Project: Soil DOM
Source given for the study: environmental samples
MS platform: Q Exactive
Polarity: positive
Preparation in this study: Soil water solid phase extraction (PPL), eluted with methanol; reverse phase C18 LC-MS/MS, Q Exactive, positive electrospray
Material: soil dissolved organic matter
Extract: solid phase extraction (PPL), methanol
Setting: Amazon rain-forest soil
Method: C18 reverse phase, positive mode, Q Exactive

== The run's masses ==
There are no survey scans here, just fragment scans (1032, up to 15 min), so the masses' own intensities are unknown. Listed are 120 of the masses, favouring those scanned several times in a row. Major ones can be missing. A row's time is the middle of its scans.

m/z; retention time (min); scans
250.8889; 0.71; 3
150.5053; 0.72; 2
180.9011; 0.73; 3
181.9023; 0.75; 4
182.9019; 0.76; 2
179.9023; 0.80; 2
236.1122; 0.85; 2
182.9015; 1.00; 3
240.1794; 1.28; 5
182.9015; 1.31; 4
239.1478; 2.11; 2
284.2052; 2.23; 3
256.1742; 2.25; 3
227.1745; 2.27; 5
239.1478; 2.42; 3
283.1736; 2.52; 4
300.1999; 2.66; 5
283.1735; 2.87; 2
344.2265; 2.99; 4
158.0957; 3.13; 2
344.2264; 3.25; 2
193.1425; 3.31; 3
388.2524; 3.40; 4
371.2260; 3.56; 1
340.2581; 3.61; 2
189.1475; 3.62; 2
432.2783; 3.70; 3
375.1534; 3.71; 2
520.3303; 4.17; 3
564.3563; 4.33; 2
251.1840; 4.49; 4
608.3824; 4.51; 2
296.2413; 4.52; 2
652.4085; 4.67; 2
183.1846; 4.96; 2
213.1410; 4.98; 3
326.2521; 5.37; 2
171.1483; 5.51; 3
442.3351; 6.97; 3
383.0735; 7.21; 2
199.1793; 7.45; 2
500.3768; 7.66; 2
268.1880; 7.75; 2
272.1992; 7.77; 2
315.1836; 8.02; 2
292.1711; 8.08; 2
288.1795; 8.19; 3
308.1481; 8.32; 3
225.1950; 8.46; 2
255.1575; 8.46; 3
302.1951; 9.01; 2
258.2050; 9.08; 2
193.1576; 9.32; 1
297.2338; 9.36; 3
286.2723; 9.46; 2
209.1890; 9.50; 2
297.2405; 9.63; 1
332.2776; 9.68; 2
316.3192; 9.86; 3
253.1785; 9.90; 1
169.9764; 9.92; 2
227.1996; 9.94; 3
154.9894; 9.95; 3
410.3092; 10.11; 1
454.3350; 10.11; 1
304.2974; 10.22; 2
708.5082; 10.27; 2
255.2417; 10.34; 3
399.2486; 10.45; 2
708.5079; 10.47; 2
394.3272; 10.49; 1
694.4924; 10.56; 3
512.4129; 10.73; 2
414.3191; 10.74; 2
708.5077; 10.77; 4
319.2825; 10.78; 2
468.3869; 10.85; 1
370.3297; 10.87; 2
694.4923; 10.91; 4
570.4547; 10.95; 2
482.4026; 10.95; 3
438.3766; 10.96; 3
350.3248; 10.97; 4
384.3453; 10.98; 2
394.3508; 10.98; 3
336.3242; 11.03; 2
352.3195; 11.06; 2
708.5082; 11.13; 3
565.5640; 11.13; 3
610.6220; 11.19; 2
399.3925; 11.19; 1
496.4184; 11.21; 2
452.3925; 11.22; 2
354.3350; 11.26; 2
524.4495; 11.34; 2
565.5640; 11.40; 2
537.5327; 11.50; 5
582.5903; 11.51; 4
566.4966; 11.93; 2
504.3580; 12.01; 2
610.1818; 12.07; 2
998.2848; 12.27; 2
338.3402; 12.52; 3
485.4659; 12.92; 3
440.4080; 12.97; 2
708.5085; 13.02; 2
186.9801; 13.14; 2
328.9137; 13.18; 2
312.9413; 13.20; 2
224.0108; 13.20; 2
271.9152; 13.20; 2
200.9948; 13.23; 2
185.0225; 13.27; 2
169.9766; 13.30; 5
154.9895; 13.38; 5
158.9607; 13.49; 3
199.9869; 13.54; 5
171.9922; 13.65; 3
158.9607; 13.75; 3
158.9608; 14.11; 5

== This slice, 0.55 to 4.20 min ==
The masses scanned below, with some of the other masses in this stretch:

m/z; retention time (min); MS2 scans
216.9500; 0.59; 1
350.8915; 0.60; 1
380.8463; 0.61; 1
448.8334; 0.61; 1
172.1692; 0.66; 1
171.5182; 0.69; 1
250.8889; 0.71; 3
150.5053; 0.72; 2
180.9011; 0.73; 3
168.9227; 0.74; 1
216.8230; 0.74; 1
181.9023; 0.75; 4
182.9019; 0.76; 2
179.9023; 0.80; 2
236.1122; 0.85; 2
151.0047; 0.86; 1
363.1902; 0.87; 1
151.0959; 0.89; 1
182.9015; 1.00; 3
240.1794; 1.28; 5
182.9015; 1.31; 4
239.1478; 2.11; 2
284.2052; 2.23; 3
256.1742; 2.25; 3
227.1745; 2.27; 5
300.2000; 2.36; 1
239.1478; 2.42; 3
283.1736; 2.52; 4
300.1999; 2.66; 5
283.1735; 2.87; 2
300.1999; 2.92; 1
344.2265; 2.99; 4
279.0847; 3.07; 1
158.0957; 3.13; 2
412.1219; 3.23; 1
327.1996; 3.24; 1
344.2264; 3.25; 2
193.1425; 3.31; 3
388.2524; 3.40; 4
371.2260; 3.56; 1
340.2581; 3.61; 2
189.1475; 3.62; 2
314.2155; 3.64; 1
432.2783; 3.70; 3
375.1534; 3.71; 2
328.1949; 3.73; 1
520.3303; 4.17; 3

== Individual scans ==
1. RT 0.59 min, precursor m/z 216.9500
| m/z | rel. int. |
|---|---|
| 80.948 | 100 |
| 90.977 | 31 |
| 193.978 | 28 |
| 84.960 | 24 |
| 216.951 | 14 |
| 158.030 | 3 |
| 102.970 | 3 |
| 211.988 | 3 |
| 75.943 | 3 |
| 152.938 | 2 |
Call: Reads as inorganic or metal-containing ion.

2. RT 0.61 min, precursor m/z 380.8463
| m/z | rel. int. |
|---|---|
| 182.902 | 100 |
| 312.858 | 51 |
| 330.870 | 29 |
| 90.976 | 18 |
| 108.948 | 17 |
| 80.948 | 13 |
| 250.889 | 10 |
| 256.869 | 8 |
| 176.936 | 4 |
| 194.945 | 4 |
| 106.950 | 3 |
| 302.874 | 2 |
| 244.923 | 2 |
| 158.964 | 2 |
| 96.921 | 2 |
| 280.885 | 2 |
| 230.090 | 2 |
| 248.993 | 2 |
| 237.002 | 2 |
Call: Reads as inorganic or metal-containing ion.

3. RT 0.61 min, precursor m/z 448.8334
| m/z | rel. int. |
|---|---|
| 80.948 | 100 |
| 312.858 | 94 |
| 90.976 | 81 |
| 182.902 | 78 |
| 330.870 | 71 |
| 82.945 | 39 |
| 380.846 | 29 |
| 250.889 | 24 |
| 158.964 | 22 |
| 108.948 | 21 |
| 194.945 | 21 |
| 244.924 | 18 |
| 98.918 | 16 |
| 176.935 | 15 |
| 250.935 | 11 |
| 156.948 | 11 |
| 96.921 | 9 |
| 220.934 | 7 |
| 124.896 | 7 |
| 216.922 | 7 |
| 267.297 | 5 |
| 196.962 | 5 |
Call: Reads as inorganic or metal-containing ion.

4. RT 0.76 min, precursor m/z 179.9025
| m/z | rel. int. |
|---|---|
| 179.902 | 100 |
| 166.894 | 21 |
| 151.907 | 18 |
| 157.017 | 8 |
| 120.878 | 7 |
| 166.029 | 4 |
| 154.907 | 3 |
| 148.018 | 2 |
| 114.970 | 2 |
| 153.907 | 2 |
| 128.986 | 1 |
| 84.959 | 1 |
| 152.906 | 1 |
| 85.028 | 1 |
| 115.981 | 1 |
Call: Reads as inorganic or metal-containing ion.

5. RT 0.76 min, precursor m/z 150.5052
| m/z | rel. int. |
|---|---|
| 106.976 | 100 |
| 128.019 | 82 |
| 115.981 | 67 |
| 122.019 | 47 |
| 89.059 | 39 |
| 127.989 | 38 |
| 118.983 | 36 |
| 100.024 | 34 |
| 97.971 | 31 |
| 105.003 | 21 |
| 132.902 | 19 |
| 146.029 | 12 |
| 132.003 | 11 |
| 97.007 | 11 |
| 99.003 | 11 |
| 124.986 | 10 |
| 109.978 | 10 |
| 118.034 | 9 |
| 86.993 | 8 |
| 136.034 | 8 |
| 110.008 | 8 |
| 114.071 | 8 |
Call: No annotation.

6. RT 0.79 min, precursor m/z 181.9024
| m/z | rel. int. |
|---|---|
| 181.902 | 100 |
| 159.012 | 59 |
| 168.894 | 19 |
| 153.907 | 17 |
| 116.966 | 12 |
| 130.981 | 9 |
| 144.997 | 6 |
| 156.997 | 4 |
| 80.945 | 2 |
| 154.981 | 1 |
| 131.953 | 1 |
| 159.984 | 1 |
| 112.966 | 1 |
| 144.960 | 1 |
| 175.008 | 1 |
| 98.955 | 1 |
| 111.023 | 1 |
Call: Reads as inorganic or metal-containing ion. A better scan would help confirm this.

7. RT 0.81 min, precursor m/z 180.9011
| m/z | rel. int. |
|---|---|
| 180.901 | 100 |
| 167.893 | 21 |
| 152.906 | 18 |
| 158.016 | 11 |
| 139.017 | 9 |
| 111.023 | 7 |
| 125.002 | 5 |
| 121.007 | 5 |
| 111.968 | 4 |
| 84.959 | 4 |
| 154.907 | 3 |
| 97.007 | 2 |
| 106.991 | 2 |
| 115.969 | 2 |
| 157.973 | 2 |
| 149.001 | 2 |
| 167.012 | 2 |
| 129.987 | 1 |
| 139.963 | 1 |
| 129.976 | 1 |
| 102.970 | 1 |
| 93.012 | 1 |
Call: Reads as inorganic or metal-containing ion.

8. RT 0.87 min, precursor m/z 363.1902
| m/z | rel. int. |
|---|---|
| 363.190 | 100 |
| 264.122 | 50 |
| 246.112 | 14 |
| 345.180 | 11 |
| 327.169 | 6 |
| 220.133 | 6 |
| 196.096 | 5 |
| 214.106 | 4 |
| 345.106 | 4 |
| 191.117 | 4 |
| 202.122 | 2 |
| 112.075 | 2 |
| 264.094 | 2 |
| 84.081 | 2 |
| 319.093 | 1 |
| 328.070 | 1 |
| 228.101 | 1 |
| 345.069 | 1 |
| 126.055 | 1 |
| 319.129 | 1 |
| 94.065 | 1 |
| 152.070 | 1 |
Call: Likely formula C19H26N2O5 ([M+H]+, ion C19H27N2O5+).
Annotated peaks:
m/z 191.117 C11H15N2O+ (loss of C8H12O4)
m/z 196.096 C10H14NO3+ (loss of C9H13NO2)
m/z 202.122 C13H16NO+ (loss of C6H11NO4)
m/z 214.106 C10H16NO4+ (loss of C9H11NO)
m/z 220.133 C13H18NO2+ (loss of C6H9NO3)
m/z 246.112 C14H16NO3+ (loss of C5H11NO2)
m/z 264.122 C14H18NO4+ (loss of C5H9NO)
m/z 327.169 C19H23N2O3+ (loss of 2 H2O)
m/z 345.180 C19H25N2O4+ (loss of H2O)
m/z 363.190 C19H27N2O5+ precursor

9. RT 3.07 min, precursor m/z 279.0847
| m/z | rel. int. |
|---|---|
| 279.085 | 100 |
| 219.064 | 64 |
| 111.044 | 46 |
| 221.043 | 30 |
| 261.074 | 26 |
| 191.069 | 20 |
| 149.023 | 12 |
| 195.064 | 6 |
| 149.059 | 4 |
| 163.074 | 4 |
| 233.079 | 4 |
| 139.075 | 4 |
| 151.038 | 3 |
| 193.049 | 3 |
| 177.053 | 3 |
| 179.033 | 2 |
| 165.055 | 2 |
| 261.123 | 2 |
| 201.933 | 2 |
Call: Likely formula C14H14O6 ([M+H]+, ion C14H15O6+).
Annotated peaks:
m/z 111.044 C6H7O2+ (loss of C8H8O4)
m/z 139.075 C8H11O2+ (loss of C6H4O4)
m/z 149.023 C8H5O3+ (loss of C6H10O3)
m/z 149.059 C9H9O2+ (loss of C5H6O4)
m/z 151.038 C8H7O3+ (loss of C6H8O3)
m/z 163.074 C10H11O2+ (loss of C4H4O4)
m/z 177.053 C10H9O3+ (loss of C4H6O3)
m/z 191.069 C11H11O3+ (loss of C3H4O3)
m/z 193.049 C10H9O4+ (loss of C4H6O2)
m/z 195.064 C10H11O4+ (loss of C4H4O2)
m/z 219.064 C12H11O4+ (loss of C2H4O2)
m/z 221.043 C11H9O5+ (loss of C3H6O)
m/z 233.079 C13H13O4+ (loss of CH2O2)
m/z 261.074 C14H13O5+ (loss of H2O)
m/z 279.085 C14H15O6+ precursor

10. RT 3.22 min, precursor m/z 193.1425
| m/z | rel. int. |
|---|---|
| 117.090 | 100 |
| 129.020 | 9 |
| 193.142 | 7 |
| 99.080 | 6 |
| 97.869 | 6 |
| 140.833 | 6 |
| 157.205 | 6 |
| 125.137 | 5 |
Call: Likely formula C9H20O4 ([M+H]+, ion C9H21O4+).
Annotated peaks:
m/z 99.080 C6H11O+
m/z 117.090 C6H13O2+ (loss of C3H8O2)
m/z 193.142 C9H21O4+ precursor

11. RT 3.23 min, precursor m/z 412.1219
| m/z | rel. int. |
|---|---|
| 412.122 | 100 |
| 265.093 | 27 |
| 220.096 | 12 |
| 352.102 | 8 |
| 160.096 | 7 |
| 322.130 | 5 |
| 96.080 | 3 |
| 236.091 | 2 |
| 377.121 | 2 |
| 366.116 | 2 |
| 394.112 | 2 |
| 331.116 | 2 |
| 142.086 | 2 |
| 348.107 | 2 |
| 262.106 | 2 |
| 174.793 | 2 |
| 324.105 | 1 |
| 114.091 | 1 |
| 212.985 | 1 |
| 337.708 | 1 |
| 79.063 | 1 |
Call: Tentative composition C18H22NO10+. This ion alone may not settle the call.
Annotated peaks:
m/z 96.080 C6H10N+
m/z 114.091 C6H12NO+
m/z 142.086 C7H12NO2+
m/z 160.096 C7H14NO3+
m/z 220.096 C12H14NO3+ (loss of C6H8O7)
m/z 236.091 C12H14NO4+ (loss of C6H8O6)
m/z 262.106 C14H16NO4+ (loss of C4H6O6)
m/z 265.093 C13H15NO5+•
m/z 348.107 C17H18NO7+ (loss of CH2O2 + H2O)
m/z 352.102 C16H18NO8+ (loss of C2H4O2)
m/z 366.116 C17H20NO8+ (loss of CH2O2)
m/z 394.112 C18H20NO9+ (loss of H2O)
m/z 412.122 C18H22NO10+ precursor

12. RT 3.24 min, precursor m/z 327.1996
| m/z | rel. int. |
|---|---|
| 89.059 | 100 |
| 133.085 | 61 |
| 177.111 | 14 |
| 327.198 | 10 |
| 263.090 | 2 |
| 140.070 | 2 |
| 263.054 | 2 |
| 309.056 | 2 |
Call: [M+H]+ of C14H30O8: heptaethylene glycol, OCCOCCOCCOCCOCCOCCOCCO.
Chance of each structure for C14H30O8 [M+H]+:
0.97 heptaethylene glycol, OCCOCCOCCOCCOCCOCCOCCO
0.03 not listed
Annotated peaks:
m/z 89.059 C4H9O2+ from *CCOCCO
m/z 133.085 C6H13O3+ from *CCOCCOCCO
m/z 177.111 C8H17O4+ from *CCOCCOCCOCCO
m/z 327.198 C14H31O8+ precursor

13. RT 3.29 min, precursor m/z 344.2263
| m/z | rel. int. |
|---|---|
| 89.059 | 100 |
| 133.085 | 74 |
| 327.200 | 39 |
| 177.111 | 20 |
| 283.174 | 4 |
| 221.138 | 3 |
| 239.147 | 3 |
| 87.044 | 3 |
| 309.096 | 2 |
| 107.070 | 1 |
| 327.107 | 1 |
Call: Comes out with scan 12, and the two masses fit one molecule, C14H30O8, as [M+H]+ there and [M+NH4]+ here. [M+NH4]+ of C14H30O8: heptaethylene glycol, OCCOCCOCCOCCOCCOCCOCCO. Class: Organooxygen compounds.
Chance of each structure for C14H30O8 [M+NH4]+:
0.96 heptaethylene glycol, OCCOCCOCCOCCOCCOCCOCCO
0.04 not listed
Annotated peaks:
m/z 89.059 C4H9O2+ from *CCOCCO
m/z 133.085 C6H13O3+ from *CCOCCOCCO
m/z 177.111 C8H17O4+ from *CCOCCOCCOCCO
m/z 327.200 C14H31O8+ (loss of NH3)

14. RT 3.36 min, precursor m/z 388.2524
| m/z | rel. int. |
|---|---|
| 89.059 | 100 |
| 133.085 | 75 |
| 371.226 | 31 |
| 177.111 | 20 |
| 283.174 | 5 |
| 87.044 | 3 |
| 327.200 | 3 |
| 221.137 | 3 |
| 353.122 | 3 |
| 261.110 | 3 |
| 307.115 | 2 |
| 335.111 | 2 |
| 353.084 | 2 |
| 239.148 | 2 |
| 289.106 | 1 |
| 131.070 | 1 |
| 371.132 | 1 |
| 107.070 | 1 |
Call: [M+NH4]+ of C16H34O9: Octaethylene glycol, OCCOCCOCCOCCOCCOCCOCCOCCO. Class: Organooxygen compounds.
Chance of each structure for C16H34O9 [M+NH4]+:
0.91 Octaethylene glycol, OCCOCCOCCOCCOCCOCCOCCOCCO
0.09 not listed
Annotated peaks:
m/z 89.059 C4H9O2+ from *CCOCCO
m/z 133.085 C6H13O3+ from *CCOCCOCCO
m/z 177.111 C8H17O4+ from *CCOCCOCCOCCO
m/z 283.174 C12H27O7+ from *OCCOCCOCCOCCOCCOCCO
m/z 371.226 C16H35O9+ (loss of NH3)

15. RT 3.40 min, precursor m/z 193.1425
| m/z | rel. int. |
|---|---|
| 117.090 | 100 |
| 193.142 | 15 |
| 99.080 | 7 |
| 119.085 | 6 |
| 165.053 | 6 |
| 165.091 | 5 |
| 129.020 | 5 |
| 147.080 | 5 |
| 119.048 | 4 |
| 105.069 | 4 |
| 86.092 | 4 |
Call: Likely formula C9H20O4 ([M+H]+, ion C9H21O4+).
Annotated peaks:
m/z 99.080 C6H11O+
m/z 105.069 C8H9+
m/z 117.090 C6H13O2+ (loss of C3H8O2)
m/z 193.142 C9H21O4+ precursor

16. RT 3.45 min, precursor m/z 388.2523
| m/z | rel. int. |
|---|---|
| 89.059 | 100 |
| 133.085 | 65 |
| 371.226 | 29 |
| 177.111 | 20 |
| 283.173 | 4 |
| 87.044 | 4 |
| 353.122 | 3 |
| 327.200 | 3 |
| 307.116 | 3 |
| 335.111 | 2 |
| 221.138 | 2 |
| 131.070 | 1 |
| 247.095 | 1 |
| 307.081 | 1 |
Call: [M+NH4]+ of C16H34O9: Octaethylene glycol, OCCOCCOCCOCCOCCOCCOCCOCCO.
Chance of each structure for C16H34O9 [M+NH4]+:
0.91 Octaethylene glycol, OCCOCCOCCOCCOCCOCCOCCOCCO
0.09 not listed
Annotated peaks:
m/z 89.059 C4H9O2+ from *CCOCCO
m/z 133.085 C6H13O3+ from *CCOCCOCCO
m/z 177.111 C8H17O4+ from *CCOCCOCCOCCO
m/z 371.226 C16H35O9+ (loss of NH3)

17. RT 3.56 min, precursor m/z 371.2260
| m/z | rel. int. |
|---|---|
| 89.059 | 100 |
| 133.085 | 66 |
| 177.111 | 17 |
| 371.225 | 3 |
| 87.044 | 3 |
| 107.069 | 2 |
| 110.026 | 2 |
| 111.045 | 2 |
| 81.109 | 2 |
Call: The ion is C16H35O9+.
Annotated peaks:
m/z 89.059 C4H9O2+
m/z 133.085 C6H13O3+
m/z 177.111 C8H17O4+ (loss of C8H18O5)
m/z 371.225 C16H35O9+ precursor

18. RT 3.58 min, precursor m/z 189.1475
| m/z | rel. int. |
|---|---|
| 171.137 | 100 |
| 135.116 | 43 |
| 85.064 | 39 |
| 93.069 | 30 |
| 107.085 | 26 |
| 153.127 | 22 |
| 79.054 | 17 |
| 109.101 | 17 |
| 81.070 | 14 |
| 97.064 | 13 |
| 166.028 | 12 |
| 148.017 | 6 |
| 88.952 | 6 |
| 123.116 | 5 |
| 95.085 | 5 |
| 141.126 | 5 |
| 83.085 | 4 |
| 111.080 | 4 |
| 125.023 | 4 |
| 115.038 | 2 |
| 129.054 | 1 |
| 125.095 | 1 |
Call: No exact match. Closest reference: gamma-Decalactone, CCCCCCC1CCC(=O)O1 ([M+H]+ 171.1380), shifted by +18.0106 (+H2O). Ion formula C10H21O3+. The scaffold is a hypothesis.
Annotated peaks:
m/z 79.054 C6H7+
m/z 81.070 C6H9+
m/z 83.085 C6H11+ (loss of C4H10O3)
m/z 85.064 C5H9O+ (loss of C5H12O2)
m/z 93.069 C7H9+
m/z 95.085 C7H11+
m/z 97.064 C6H9O+
m/z 107.085 C8H11+
m/z 109.101 C8H13+
m/z 111.080 C7H11O+
m/z 125.095 C8H13O+
m/z 135.116 C10H15+ (loss of 3 H2O)
m/z 153.127 C10H17O+ (loss of 2 H2O)
m/z 171.137 C10H19O2+ (loss of H2O)

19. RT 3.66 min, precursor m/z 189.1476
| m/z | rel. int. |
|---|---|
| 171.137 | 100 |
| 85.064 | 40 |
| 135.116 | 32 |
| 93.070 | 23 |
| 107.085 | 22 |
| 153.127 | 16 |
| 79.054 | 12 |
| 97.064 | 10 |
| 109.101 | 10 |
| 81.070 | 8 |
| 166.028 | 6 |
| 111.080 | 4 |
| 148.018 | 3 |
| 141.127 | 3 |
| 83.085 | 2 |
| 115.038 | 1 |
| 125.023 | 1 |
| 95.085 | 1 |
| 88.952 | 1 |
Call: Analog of gamma-Decalactone (CCCCCCC1CCC(=O)O1); mass difference +18.0106, +H2O. That gives C10H21O3+. The formula is firmer than the structure.
Annotated peaks:
m/z 79.054 C6H7+
m/z 81.070 C6H9+
m/z 83.085 C6H11+ (loss of C4H10O3)
m/z 85.064 C5H9O+ (loss of C5H12O2)
m/z 93.070 C7H9+
m/z 95.085 C7H11+
m/z 97.064 C6H9O+
m/z 107.085 C8H11+
m/z 109.101 C8H13+
m/z 111.080 C7H11O+
m/z 135.116 C10H15+ (loss of 3 H2O)
m/z 153.127 C10H17O+ (loss of 2 H2O)
m/z 171.137 C10H19O2+ (loss of H2O)

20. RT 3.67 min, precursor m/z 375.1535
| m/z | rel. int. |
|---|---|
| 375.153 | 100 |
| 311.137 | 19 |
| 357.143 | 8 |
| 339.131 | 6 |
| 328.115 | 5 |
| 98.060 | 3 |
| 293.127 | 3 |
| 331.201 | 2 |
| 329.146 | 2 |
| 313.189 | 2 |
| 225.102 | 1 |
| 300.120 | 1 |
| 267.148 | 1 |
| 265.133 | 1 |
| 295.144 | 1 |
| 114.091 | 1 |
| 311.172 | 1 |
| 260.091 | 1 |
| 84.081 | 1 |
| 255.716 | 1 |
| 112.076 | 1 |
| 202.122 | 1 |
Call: Tentative composition C19H23N2O6+.
Annotated peaks:
m/z 98.060 C5H8NO+
m/z 114.091 C6H12NO+
m/z 225.102 C14H13N2O+ (loss of C5H10O5)
m/z 260.091 C14H14NO4+ (loss of C5H9NO2)
m/z 265.133 C17H17N2O+ (loss of C2H6O5)
m/z 267.148 C17H19N2O+ (loss of C2H4O5)
m/z 293.127 C18H17N2O2+
m/z 311.137 C18H19N2O3+ (loss of CH2O2 + H2O)
m/z 339.131 C19H19N2O4+ (loss of 2 H2O)
m/z 357.143 C19H21N2O5+ (loss of H2O)
m/z 375.153 C19H23N2O6+ precursor

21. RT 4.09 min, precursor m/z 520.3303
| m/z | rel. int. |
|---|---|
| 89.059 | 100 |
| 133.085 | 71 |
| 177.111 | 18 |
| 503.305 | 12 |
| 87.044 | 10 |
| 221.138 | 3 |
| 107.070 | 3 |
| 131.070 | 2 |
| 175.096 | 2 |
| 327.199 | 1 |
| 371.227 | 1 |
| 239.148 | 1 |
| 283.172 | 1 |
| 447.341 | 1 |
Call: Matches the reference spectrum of undecaethylene glycol. Formula C22H46O12, ion [M+NH4]+, structure OCCOCCOCCOCCOCCOCCOCCOCCOCCOCCOCCO. A positional isomer or stereoisomer could give the same spectrum.
Annotated peaks:
m/z 87.044 C4H7O2+
m/z 89.059 C4H9O2+ from *CCOCCO
m/z 131.070 C6H11O3+
m/z 133.085 C6H13O3+ from *CCOCCOCCO
m/z 175.096 C8H15O4+
m/z 177.111 C8H17O4+ from *CCOCCOCCOCCO
m/z 221.138 C10H21O5+ from *CCOCCOCCOCCOCCO
m/z 503.305 C22H47O12+ (loss of NH3)

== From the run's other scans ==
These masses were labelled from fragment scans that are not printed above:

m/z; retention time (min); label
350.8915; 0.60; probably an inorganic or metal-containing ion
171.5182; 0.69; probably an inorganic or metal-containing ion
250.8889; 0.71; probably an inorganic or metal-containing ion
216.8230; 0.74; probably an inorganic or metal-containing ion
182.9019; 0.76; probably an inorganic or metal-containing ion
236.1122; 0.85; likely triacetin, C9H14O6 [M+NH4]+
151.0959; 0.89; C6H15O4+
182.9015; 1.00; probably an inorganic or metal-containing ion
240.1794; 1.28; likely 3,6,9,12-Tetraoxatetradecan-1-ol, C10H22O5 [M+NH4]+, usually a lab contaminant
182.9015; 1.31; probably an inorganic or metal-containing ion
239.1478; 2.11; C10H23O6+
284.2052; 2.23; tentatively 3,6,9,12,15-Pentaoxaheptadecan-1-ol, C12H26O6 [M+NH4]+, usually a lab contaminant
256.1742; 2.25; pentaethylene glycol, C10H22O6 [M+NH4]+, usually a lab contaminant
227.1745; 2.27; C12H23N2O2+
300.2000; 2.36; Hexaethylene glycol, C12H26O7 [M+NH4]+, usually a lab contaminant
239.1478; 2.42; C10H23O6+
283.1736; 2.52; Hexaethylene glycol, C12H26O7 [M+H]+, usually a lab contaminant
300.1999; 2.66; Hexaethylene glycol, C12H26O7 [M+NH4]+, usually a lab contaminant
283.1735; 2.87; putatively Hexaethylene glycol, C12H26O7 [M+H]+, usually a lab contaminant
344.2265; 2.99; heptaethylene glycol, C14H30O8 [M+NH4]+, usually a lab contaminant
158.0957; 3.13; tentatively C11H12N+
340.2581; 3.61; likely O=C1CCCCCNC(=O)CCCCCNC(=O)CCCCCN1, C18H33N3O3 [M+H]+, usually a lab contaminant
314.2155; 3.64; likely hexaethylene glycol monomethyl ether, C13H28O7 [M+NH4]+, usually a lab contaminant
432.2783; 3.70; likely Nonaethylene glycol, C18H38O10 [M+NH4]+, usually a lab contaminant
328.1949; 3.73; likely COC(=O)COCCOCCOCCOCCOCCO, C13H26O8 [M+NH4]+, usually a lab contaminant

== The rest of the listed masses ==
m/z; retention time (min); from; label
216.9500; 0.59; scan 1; probably an inorganic or metal-containing ion
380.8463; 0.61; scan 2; probably an inorganic or metal-containing ion
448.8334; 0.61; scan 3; probably an inorganic or metal-containing ion
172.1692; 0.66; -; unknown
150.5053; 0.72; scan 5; unknown
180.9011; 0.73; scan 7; probably an inorganic or metal-containing ion
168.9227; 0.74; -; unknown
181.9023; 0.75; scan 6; probably an inorganic or metal-containing ion
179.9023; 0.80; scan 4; probably an inorganic or metal-containing ion
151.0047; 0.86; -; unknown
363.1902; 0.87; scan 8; probably C19H26N2O5 [M+H]+
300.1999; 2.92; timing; probably [M+NH4]+ of the molecule that gives 283.1735 (putatively Hexaethylene glycol), usually a lab contaminant
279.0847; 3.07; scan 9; probably C14H14O6 [M+H]+
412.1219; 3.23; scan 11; tentatively C18H22NO10+
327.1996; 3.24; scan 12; heptaethylene glycol, C14H30O8 [M+H]+, usually a lab contaminant
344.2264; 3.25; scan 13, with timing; probably [M+NH4]+ of the molecule that gives 327.1996 (heptaethylene glycol), usually a lab contaminant
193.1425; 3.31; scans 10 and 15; probably C9H20O4 [M+H]+
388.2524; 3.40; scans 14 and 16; Octaethylene glycol, C16H34O9 [M+NH4]+, usually a lab contaminant
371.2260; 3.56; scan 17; C16H35O9+
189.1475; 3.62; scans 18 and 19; C10H21O3+
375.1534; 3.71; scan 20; tentatively C19H23N2O6+
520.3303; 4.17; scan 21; putatively undecaethylene glycol, C22H46O12 [M+NH4]+, usually a lab contaminant

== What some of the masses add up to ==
- At 2.87 min, 2 masses probably come from one molecule, putatively Hexaethylene glycol (C12H26O7), usually a lab contaminant: 283.1735 [M+H]+ and 300.1999 [M+NH4]+.
- At 3.24 min, 2 masses probably come from one molecule, heptaethylene glycol (C14H30O8), usually a lab contaminant: 327.1996 [M+H]+ and 344.2264 [M+NH4]+.